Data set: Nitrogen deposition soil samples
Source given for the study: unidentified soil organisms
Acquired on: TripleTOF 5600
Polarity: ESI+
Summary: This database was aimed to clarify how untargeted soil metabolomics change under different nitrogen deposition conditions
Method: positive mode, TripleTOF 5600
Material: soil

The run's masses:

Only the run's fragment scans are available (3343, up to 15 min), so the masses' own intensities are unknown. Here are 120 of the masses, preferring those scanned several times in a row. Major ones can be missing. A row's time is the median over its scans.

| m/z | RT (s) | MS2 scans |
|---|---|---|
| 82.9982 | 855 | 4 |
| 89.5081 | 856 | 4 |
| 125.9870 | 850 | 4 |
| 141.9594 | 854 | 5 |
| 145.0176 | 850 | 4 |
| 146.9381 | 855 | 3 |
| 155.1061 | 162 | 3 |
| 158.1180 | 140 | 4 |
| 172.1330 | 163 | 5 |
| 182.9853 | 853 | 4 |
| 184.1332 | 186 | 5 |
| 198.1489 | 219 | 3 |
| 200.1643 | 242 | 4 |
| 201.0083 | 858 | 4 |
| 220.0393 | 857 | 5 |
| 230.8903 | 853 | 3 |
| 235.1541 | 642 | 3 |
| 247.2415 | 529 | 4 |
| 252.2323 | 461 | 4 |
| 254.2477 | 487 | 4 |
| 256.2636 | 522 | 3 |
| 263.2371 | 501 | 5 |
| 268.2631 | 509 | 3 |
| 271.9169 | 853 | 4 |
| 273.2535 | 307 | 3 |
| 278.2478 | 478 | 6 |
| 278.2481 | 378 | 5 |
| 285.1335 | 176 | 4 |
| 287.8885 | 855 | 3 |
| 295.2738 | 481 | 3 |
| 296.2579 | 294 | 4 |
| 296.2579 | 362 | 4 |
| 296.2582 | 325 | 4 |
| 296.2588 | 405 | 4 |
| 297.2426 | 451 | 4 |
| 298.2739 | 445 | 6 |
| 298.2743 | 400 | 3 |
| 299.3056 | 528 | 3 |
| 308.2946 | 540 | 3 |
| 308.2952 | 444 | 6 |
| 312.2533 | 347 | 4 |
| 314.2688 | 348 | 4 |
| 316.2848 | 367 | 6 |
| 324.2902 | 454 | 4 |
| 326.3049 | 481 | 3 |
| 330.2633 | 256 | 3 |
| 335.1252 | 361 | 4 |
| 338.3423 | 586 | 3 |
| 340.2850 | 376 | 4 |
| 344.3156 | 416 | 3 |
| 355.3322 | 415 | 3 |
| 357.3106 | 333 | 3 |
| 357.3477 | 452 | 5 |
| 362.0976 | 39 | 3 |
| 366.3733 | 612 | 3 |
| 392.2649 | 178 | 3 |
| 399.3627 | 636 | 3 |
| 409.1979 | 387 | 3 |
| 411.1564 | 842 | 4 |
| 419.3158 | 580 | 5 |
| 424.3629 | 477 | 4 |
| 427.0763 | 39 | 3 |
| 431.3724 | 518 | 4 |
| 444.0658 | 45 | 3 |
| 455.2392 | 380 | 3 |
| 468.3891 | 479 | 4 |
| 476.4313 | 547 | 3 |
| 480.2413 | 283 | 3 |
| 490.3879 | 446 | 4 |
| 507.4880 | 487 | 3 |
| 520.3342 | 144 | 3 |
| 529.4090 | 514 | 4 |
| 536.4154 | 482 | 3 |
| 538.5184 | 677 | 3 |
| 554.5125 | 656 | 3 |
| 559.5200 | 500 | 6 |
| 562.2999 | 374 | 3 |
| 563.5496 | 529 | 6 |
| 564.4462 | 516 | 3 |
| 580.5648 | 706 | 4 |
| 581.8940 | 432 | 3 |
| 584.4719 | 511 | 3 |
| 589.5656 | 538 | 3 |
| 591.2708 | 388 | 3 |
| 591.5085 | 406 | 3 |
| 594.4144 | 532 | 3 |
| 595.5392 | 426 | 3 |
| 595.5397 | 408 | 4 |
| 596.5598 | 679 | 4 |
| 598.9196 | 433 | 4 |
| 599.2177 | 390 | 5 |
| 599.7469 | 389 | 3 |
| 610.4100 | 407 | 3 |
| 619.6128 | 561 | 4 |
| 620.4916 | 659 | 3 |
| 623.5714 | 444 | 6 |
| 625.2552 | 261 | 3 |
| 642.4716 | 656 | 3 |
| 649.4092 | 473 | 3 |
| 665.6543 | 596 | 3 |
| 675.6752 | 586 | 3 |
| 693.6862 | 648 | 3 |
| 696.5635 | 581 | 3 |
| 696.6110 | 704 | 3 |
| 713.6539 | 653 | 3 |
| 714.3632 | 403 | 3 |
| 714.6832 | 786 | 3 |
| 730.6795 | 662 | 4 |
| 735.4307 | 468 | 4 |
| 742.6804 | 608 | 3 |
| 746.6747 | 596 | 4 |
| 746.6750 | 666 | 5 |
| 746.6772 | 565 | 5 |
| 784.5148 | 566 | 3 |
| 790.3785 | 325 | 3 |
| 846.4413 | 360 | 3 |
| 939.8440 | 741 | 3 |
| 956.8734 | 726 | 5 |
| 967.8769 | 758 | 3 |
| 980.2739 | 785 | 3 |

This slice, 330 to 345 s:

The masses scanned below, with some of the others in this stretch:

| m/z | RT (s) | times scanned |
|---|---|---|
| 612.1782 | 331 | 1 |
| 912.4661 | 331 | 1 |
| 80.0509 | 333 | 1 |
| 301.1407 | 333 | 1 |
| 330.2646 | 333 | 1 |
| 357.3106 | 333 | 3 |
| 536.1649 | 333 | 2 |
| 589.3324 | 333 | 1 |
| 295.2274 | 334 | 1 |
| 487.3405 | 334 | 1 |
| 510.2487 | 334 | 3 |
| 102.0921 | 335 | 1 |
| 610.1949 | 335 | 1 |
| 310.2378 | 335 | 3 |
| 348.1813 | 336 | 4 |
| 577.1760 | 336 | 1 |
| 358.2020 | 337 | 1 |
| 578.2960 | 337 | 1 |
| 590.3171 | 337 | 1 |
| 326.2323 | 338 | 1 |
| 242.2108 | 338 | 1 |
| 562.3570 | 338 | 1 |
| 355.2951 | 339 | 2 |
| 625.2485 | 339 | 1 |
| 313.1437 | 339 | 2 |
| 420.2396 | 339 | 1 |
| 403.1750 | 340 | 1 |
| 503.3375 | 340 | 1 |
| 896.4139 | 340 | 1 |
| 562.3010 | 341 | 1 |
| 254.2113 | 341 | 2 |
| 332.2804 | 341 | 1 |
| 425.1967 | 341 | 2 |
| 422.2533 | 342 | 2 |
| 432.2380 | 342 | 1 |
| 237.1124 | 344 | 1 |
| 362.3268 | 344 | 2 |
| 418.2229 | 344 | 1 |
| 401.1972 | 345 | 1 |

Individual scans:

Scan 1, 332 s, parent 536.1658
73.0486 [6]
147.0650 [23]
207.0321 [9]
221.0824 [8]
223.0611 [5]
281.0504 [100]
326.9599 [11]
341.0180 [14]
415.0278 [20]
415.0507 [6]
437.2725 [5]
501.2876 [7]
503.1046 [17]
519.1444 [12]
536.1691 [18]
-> Reads as siloxane background ion.

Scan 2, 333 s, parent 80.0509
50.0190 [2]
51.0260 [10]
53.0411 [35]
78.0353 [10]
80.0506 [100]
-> Composition C5H6N+; not identified further.

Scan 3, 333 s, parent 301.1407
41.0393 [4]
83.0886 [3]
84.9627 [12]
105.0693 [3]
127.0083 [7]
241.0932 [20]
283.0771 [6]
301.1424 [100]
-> By mass alone: 105.0693 C8H9+, 41.0393 C3H5+. No confident formula. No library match.

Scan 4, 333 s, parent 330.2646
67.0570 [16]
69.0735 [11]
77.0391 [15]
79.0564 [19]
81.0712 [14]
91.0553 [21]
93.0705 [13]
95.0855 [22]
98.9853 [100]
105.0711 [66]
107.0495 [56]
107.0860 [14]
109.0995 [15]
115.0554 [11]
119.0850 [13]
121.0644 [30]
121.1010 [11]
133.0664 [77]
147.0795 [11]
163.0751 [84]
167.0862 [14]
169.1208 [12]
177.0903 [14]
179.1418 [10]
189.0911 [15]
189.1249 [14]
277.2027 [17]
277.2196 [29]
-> Tentative composition C18H36NO4+.
Annotated peaks:
- 77.0391 = C6H5+
- 91.0553 = C7H7+
- 93.0705 = C7H9+
- 95.0855 = C7H11+
- 105.0711 = C8H9+
- 107.0495 = C7H7O+
- 107.0860 = C8H11+
- 115.0554 = C9H7+
- 119.0850 = C9H11+
- 121.0644 = C8H9O+
- 121.1010 = C9H13+
- 147.0795 = C10H11O+
- 163.0751 = C10H11O2+
- 177.0903 = C11H13O2+

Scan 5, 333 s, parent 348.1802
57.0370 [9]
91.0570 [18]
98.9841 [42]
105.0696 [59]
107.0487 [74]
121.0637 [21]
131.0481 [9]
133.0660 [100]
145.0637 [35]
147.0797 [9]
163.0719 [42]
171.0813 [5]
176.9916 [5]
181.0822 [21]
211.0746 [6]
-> [M+NH4]+ of C19H22O5; best candidate, uncertain: OCC(O)COc1ccc(Cc2ccc(OCC3CO3)cc2)cc1. A better scan would help confirm this.
Ranked candidates for C19H22O5 [M+NH4]+:
- OCC(O)COc1ccc(Cc2ccc(OCC3CO3)cc2)cc1 (0.56)
- not listed (0.44)
Annotated peaks:
- 105.0696 = C8H9+
- 107.0487 = C7H7O+
- 133.0660 = C9H9O+
- 147.0797 = C10H11O+
- 171.0813 = C12H11O+

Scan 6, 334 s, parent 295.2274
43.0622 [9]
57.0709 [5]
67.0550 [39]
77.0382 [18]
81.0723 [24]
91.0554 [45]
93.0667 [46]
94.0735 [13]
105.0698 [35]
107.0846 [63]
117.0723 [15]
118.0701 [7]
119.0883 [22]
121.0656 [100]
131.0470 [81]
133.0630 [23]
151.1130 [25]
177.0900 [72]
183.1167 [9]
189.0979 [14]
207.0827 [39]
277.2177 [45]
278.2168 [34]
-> Losses from the precursor: H2O to 277.2177. By mass alone: 121.0656 C8H9O+, 105.0698 C8H9+, 77.0382 C6H5+, 67.0550 C5H7+, 57.0709 C4H9+. No confident formula. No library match.

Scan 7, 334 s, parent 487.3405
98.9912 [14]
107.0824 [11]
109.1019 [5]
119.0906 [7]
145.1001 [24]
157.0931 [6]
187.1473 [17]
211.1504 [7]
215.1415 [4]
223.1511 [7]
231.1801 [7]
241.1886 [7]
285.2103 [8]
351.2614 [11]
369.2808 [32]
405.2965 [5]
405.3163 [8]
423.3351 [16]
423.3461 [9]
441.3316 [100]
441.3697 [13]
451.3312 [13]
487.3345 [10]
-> Tentative composition C30H47O5+. A better scan would help confirm this.

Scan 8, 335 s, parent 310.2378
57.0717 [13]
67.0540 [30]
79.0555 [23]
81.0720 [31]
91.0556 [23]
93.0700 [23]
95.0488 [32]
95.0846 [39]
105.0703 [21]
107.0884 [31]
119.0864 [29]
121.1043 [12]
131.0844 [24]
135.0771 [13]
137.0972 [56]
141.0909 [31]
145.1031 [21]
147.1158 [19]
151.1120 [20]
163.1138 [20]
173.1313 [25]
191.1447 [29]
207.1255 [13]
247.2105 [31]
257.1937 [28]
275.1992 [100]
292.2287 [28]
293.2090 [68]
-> Composition C18H32NO3+; not identified further.
Annotated peaks:
- 67.0540 = C5H7+
- 93.0700 = C7H9+
- 95.0488 = C6H7O+
- 95.0846 = C7H11+
- 105.0703 = C8H9+
- 119.0864 = C9H11+
- 137.0972 = C9H13O+
- 141.0909 = C8H13O2+
- 151.1120 = C10H15O+
- 207.1255 = C12H17NO2+•
- 275.1992 = C18H27O2+
- 292.2287 = C18H30NO2+

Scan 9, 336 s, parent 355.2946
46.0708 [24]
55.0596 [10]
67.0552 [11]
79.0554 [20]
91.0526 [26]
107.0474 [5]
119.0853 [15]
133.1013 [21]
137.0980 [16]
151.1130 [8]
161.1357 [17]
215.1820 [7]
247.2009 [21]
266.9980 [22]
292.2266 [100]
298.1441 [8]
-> By mass alone: 133.1013 C10H13+, 119.0853 C9H11+, 79.0554 C6H7+, 67.0552 C5H7+. Ranked ion formulas (unconfirmed): C20H39N2O3+ 0.48. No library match.

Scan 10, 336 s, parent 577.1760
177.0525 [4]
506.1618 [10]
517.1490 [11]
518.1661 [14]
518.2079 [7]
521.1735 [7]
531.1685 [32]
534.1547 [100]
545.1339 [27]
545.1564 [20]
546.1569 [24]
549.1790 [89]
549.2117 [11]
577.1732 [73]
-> Losses from the precursor: CO to 549.1790, CH2O2 to 531.1685. No confident formula. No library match.

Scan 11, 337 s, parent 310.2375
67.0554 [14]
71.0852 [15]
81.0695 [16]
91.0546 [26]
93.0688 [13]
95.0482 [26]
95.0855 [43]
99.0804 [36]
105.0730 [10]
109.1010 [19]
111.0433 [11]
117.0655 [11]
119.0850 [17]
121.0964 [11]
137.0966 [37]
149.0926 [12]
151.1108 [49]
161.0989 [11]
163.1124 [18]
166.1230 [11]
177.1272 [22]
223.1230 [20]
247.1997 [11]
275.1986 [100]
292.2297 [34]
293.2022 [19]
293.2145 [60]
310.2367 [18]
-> Composition C18H32NO3+; not identified further.
Annotated peaks:
- 67.0554 = C5H7+
- 71.0852 = C5H11+
- 81.0695 = C6H9+
- 91.0546 = C7H7+
- 95.0482 = C6H7O+
- 95.0855 = C7H11+
- 99.0804 = C6H11O+
- 109.1010 = C8H13+
- 111.0433 = C6H7O2+
- 119.0850 = C9H11+
- 137.0966 = C9H13O+
- 151.1108 = C10H15O+
- 163.1124 = C11H15O+
- 166.1230 = C10H16NO+
- 177.1272 = C12H17O+
- 310.2367 = precursor

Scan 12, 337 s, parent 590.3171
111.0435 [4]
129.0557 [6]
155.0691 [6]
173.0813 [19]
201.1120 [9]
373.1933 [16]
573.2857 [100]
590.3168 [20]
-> Ion C28H48NO12+, likely [M+NH4]+ of C28H44O12; structure open.

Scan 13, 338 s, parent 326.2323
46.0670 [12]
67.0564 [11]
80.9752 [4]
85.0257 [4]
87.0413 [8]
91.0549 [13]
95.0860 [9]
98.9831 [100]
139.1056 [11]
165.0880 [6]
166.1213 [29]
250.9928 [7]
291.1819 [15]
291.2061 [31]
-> Tentative composition C18H32NO4+. Some main peaks are unassigned, so the spectrum may be mixed.

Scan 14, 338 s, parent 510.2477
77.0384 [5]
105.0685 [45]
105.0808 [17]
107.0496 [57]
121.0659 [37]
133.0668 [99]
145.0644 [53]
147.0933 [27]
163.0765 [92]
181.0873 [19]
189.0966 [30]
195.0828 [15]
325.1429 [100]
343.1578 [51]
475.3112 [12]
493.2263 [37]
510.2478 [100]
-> Composition C29H36NO7+; not identified further.
Annotated peaks:
- 77.0384 = C6H5+
- 107.0496 = C7H7O+
- 121.0659 = C8H9O+
- 145.0644 = C10H9O+
- 163.0765 = C10H11O2+
- 181.0873 = C10H13O3+
- 325.1429 = C20H21O4+
- 343.1578 = C23H21NO2+•
- 510.2478 = precursor

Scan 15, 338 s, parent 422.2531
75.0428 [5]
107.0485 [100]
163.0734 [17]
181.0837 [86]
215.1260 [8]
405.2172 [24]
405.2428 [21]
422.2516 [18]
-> Composition C23H36NO6+; not identified further. A better scan would help confirm this.

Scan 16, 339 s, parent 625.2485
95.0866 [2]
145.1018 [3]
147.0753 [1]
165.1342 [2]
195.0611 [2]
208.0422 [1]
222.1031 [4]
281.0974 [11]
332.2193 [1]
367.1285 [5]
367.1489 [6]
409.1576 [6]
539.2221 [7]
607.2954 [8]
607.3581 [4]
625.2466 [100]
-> By mass alone: 145.1018 C11H13+, 95.0866 C7H11+. No confident formula. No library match.

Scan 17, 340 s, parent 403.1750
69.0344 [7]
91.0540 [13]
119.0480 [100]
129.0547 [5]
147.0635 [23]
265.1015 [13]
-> Tentative composition C22H27O7+. This ion alone may not settle the call.

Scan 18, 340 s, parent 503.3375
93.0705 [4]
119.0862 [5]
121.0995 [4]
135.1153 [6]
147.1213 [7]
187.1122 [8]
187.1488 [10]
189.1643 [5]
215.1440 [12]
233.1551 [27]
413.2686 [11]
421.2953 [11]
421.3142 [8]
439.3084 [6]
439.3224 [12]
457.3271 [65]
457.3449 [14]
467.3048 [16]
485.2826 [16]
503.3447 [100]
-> Losses from the precursor: CH2O2 + H2O to 439.3224. By mass alone: 119.0862 C9H11+, 93.0705 C7H9+. No confident formula. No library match.

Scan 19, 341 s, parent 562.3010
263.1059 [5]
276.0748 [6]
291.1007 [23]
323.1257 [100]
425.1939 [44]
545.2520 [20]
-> Tentative composition C30H44NO9+. Some main peaks are unassigned, so the spectrum may be mixed.

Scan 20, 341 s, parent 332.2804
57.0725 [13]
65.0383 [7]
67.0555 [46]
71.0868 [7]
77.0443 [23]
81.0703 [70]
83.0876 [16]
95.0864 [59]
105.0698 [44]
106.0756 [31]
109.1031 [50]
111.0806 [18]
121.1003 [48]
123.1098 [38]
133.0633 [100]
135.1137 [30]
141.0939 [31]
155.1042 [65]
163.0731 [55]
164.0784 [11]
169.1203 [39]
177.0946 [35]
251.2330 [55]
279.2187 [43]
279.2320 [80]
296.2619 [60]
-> Tentative composition C18H38NO4+.

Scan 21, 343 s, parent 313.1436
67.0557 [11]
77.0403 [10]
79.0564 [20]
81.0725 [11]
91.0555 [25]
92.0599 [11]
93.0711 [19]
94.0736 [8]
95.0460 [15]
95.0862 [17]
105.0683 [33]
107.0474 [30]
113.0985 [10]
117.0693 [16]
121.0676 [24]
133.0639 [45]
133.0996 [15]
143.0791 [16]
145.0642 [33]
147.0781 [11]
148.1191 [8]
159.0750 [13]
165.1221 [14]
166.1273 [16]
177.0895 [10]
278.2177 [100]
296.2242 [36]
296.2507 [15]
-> Composition C19H21O4+; not identified further. A better scan would help confirm this. Some main peaks are unassigned, so the spectrum may be mixed.

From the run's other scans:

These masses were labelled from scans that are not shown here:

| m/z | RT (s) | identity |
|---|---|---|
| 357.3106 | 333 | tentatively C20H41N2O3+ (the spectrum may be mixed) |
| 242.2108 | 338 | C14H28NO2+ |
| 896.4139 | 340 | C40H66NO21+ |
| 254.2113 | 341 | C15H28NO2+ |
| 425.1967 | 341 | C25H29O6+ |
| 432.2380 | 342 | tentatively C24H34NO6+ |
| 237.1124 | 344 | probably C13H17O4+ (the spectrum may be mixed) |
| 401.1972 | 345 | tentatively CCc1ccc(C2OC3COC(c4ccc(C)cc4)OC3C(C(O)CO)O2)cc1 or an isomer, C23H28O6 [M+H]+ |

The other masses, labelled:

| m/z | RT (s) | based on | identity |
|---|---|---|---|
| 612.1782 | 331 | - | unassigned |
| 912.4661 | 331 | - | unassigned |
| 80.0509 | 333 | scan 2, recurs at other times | probably C5H6N+ (perhaps background, or a peak's tail) |
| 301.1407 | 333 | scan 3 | unassigned |
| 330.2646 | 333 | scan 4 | tentatively C18H36NO4+ |
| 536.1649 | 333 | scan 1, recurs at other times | probably a siloxane background ion (perhaps background, or a peak's tail) |
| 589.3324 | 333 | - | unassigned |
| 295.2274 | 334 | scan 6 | unassigned |
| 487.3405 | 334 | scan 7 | tentatively C30H47O5+ |
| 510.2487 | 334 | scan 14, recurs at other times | C29H36NO7+ (perhaps background, or a peak's tail) |
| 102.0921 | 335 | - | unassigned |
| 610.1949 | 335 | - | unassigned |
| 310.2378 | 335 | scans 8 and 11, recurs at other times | C18H32NO3+ (perhaps background, or a peak's tail) |
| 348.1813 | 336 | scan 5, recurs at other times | tentatively OCC(O)COc1ccc(Cc2ccc(OCC3CO3)cc2)cc1, C19H22O5 [M+NH4]+ (perhaps background, or a peak's tail) |
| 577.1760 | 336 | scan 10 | unassigned |
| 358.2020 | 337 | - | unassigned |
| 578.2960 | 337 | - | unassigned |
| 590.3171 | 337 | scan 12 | probably C28H44O12 [M+NH4]+ |
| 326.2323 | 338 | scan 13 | tentatively C18H32NO4+ (the spectrum may be mixed) |
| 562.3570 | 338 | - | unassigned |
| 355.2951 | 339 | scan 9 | unassigned |
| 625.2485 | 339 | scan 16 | unassigned |
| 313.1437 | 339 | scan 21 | probably C19H21O4+ (the spectrum may be mixed) |
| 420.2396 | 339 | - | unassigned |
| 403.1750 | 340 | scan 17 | tentatively C22H27O7+ |
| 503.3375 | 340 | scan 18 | unassigned |
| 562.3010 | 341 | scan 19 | tentatively C30H44NO9+ (the spectrum may be mixed) |
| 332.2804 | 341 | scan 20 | tentatively C18H38NO4+ |
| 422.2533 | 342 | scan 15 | probably C23H36NO6+ |
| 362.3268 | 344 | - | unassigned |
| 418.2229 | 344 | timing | probably [M+NH4]+ of the molecule that gives 401.1972 (C23H28O6) |

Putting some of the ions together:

- At 345 s, 2 masses probably come from one molecule, tentatively CCc1ccc(C2OC3COC(c4ccc(C)cc4)OC3C(C(O)CO)O2)cc1 or an isomer (C23H28O6): 401.1972 [M+H]+ and 418.2229 [M+NH4]+.